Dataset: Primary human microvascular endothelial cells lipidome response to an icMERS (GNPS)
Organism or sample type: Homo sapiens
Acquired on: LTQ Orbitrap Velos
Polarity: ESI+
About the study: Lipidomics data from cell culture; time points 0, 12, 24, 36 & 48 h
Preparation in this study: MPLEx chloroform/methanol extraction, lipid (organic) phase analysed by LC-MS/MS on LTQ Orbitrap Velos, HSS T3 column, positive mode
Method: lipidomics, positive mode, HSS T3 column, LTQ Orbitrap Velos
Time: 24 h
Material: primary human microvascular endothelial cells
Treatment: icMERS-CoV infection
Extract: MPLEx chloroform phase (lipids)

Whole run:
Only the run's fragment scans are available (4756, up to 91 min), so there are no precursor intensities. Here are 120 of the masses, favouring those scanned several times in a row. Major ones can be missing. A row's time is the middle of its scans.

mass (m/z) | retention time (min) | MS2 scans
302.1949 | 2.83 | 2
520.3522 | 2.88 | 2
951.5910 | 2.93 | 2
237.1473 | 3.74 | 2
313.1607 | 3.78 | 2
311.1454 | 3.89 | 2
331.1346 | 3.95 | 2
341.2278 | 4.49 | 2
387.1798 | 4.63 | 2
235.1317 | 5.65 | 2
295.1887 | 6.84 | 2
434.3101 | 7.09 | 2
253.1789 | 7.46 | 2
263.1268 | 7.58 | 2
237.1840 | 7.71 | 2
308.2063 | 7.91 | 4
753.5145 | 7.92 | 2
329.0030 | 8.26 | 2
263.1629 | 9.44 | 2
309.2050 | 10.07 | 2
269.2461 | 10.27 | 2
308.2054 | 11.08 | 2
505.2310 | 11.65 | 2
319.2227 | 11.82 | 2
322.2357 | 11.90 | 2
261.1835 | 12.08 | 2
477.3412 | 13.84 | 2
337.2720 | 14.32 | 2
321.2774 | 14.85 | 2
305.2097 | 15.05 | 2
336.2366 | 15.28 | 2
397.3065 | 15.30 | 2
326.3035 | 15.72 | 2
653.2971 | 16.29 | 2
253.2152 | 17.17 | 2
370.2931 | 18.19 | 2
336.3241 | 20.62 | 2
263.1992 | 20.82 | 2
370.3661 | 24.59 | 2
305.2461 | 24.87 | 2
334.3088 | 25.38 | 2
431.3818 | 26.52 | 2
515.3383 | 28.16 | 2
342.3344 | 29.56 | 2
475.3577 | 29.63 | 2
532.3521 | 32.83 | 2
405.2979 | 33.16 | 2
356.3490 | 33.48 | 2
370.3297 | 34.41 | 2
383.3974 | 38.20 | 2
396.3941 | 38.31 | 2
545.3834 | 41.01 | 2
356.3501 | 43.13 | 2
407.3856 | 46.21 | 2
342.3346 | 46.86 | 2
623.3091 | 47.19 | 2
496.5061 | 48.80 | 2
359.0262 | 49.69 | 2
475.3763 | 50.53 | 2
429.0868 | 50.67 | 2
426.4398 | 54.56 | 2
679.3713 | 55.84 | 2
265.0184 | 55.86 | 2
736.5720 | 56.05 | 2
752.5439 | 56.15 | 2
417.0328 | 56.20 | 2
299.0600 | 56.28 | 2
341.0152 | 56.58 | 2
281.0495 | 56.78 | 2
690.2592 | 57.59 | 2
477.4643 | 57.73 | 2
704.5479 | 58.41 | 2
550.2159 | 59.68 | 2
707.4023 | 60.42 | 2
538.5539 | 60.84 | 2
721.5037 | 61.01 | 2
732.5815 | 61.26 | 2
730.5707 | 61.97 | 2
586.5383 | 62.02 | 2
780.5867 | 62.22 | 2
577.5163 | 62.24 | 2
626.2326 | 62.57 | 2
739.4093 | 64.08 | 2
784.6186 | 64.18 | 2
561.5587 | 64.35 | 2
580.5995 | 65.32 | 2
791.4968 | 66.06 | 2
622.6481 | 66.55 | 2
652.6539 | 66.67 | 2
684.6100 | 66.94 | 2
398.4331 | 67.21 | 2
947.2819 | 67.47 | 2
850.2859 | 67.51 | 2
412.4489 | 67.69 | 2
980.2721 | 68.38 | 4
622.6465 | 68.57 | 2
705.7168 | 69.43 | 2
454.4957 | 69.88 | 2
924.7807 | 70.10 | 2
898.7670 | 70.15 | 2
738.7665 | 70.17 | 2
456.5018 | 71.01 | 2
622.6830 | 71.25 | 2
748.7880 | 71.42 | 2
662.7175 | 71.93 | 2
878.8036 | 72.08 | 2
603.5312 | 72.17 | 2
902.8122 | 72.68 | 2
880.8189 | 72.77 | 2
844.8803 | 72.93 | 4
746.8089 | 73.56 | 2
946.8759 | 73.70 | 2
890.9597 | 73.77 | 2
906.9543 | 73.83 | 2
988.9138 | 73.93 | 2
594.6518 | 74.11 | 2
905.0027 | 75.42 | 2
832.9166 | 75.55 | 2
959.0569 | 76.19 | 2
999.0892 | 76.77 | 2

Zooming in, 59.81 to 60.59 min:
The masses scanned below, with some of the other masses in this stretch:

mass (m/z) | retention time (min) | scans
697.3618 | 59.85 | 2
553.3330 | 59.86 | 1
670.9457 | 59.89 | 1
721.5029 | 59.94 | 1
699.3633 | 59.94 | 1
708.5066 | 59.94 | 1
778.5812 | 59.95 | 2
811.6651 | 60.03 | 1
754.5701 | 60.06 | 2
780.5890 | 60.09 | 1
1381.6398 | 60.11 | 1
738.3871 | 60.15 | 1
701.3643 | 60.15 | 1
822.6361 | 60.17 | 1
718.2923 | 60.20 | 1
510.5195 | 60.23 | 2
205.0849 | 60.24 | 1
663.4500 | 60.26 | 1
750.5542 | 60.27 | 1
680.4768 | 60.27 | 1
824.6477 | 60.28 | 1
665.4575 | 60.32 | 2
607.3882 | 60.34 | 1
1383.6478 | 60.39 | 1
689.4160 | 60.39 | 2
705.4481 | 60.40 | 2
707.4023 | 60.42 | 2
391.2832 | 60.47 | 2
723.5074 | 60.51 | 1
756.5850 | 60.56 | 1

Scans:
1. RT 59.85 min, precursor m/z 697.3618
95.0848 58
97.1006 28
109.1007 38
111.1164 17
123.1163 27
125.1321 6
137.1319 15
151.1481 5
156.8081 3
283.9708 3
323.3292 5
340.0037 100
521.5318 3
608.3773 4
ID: By mass alone: 151.1481 C11H19+, 137.1319 C10H17+, 125.1321 C9H17+, 123.1163 C9H15+, 111.1164 C8H15+, 109.1007 C8H13+, 97.1006 C7H13+, 95.0848 C7H11+.

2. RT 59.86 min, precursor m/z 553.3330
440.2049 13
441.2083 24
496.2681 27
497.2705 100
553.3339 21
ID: Precursor loses C4H8 to 497.2705. Tentative formulas, best first: C28H50NaO9+, score 0.19.

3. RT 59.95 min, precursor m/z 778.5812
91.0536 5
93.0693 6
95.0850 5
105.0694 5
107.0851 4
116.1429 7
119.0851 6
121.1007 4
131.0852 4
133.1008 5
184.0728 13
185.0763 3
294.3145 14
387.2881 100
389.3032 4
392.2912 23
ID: By mass alone: 133.1008 C10H13+, 119.0851 C9H11+, 116.1429 C7H18N+, 95.0850 C7H11+, 93.0693 C7H9+, 91.0536 C7H7+.

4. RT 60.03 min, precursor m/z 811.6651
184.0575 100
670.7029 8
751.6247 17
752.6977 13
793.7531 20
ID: Ion formula probably C47H92N2O6P+. A better scan would help confirm this. Much of the strong signal is not assigned to this ion.

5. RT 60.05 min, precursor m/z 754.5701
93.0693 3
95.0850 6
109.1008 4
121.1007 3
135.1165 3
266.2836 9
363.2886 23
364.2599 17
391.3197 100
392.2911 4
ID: Composition C43H81NO7P+; not identified further. Likely class: Glycerophospholipids.
Assigned peaks:
  391.3197 C25H43O3+
  364.2599 C18H39NO4P+
  363.2886 C23H39O3+
  266.2836 C18H36N+
  109.1008 C8H13+
  95.0850 C7H11+

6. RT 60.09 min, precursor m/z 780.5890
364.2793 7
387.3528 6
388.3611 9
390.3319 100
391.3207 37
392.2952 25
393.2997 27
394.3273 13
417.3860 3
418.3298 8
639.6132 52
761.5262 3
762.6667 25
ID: Ion formula probably C45H83NO7P+. A better scan would help confirm this.

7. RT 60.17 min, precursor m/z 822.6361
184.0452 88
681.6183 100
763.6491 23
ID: Ion formula probably C48H89NO7P+. A better scan would help confirm this.

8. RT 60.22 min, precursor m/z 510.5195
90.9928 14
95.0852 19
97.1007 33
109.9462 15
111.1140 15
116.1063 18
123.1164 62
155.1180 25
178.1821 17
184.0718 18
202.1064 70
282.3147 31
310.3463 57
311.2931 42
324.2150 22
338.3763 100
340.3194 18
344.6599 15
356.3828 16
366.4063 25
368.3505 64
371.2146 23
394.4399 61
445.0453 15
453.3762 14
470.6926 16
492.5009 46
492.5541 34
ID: Reads as inorganic or metal-containing ion. A better scan would help confirm this.

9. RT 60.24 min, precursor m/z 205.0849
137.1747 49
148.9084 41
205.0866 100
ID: Ion formula probably C12H13O3+. A better scan would help confirm this.

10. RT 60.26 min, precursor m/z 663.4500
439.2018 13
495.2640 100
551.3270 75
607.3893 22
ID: Likely Tris(2,4-di-tert-butylphenyl)phosphate, CC(C)(C)c1ccc(OP(=O)(Oc2ccc(C(C)(C)C)cc2C(C)(C)C)Oc2ccc(C(C)(C)C)cc2C(C)(C)C)c(C(C)(C)C)c1 or a close isomer (C42H63O4P, [M+H]+). Likely class: Organic phosphoric acids and derivatives.
Ranked candidates for C42H63O4P [M+H]+:
  40% Tris(2,4-di-tert-butylphenyl)phosphate, CC(C)(C)c1ccc(OP(=O)(Oc2ccc(C(C)(C)C)cc2C(C)(C)C)Oc2ccc(C(C)(C)C)cc2C(C)(C)C)c(C(C)(C)C)c1
  4% tris(3,5-ditert-butylphenyl) phosphate, CC(C)(C)c1cc(OP(=O)(Oc2cc(C(C)(C)C)cc(C(C)(C)C)c2)Oc2cc(C(C)(C)C)cc(C(C)(C)C)c2)cc(C(C)(C)C)c1
  56% not listed
Assigned peaks:
  607.3893 C38H56O4P+ (C4H8 lost)
  551.3270 C34H48O4P+ (C8H16 lost)
  495.2640 C30H40O4P+ (C12H24 lost)
  439.2018 C26H32O4P+

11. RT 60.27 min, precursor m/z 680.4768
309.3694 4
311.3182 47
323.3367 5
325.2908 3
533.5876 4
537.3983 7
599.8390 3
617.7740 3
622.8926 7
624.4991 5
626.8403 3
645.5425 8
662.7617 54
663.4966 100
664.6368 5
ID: Composition C42H67NO4P+; not identified further. This ion alone may not settle the call. Much of the strong signal is not assigned to this ion.

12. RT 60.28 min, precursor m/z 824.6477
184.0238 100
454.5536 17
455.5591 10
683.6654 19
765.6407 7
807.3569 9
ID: Ion formula probably C48H91NO7P+. A better scan would help confirm this.

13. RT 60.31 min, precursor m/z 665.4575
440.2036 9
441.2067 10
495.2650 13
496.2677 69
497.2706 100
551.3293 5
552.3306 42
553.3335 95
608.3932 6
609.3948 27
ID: Ion formula probably C42H64O4P+. The selected precursor is its M+2 isotope peak.

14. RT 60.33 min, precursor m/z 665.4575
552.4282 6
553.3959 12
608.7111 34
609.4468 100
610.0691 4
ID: Ion formula probably C42H64O4P+. The selected precursor is its M+2 isotope peak.

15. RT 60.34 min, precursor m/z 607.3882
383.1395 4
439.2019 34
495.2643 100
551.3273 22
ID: Likely formula C38H55O4P ([M+H]+, ion C38H56O4P+). Likely class: Organic phosphoric acids and derivatives.
Ranked candidates for C38H55O4P [M+H]+:
  16% CC(C)(C)c1ccc(OP(=O)(Oc2ccc(C(C)(C)C)cc2C(C)(C)C)Oc2ccc(C(C)(C)C)cc2C(C)(C)C)cc1 (in silico)
  4% (2-tert-butylphenyl) bis(2,4-ditert-butylphenyl) phosphate, CC(C)(C)c1ccc(OP(=O)(Oc2ccccc2C(C)(C)C)Oc2ccc(C(C)(C)C)cc2C(C)(C)C)c(C(C)(C)C)c1
  80% not listed
Assigned peaks:
  551.3273 C34H48O4P+ (C4H8 lost)
  495.2643 C30H40O4P+ (C8H16 lost)
  439.2019 C26H32O4P+ (C12H24 lost)
  383.1395 C22H24O4P+

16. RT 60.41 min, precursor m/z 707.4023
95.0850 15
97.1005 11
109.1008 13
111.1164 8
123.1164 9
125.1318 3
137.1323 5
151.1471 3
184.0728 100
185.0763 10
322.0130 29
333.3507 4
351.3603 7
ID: By mass alone: 123.1164 C9H15+, 111.1164 C8H15+, 109.1008 C8H13+, 97.1005 C7H13+, 95.0850 C7H11+. Tentative formulas, best first: C44H55N2O6+, score 0.16.

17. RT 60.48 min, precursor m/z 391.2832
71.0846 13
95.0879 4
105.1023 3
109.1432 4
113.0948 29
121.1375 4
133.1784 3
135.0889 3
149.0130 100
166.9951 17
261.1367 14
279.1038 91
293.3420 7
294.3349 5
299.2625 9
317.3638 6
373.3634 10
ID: Ion formula probably C24H39O4+. A better scan would help confirm this. Much of the strong signal is not assigned to this ion.

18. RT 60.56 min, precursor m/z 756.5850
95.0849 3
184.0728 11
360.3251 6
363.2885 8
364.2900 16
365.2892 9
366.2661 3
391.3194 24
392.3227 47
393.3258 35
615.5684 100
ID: Ion formula probably C43H83NO7P+. Likely class: Glycerophospholipids.
Assigned peaks:
  615.5684 C41H75O3+ (C2H8NO4P lost)
  391.3194 C25H43O3+
  363.2885 C23H39O3+
  360.3251 C24H42NO+
  184.0728 C5H15NO4P+

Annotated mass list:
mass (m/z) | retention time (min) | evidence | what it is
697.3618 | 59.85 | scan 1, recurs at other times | unknown (perhaps background, or a peak's tail)
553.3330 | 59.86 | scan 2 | unknown
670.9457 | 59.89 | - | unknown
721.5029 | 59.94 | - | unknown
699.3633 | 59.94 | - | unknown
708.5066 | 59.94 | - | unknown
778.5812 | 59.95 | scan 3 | unknown
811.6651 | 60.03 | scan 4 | tentatively C47H92N2O6P+ (the spectrum may be mixed)
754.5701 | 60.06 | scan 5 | C43H81NO7P+
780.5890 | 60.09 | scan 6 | tentatively C45H83NO7P+
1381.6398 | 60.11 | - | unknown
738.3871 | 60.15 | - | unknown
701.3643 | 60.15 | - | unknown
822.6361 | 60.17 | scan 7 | tentatively C48H89NO7P+
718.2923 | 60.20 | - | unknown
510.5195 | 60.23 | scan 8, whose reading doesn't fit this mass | unknown
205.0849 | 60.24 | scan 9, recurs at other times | tentatively C12H13O3+ (perhaps background, or a peak's tail)
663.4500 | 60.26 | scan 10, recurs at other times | likely Tris(2,4-di-tert-butylphenyl)phosphate or an isomer, C42H63O4P [M+H]+, usually a lab contaminant (perhaps background, or a peak's tail)
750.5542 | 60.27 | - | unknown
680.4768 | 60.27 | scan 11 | probably C42H67NO4P+ (the spectrum may be mixed)
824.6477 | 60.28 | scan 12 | tentatively C48H91NO7P+
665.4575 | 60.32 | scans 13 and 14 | perhaps an isotope peak of C42H64O4P+
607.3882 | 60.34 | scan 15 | probably C38H55O4P [M+H]+
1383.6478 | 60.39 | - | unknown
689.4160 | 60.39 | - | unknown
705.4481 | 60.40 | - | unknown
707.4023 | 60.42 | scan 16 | unknown
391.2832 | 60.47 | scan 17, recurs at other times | tentatively C24H39O4+ (the spectrum may be mixed) (perhaps background, or a peak's tail)
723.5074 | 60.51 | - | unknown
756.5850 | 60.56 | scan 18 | tentatively C43H83NO7P+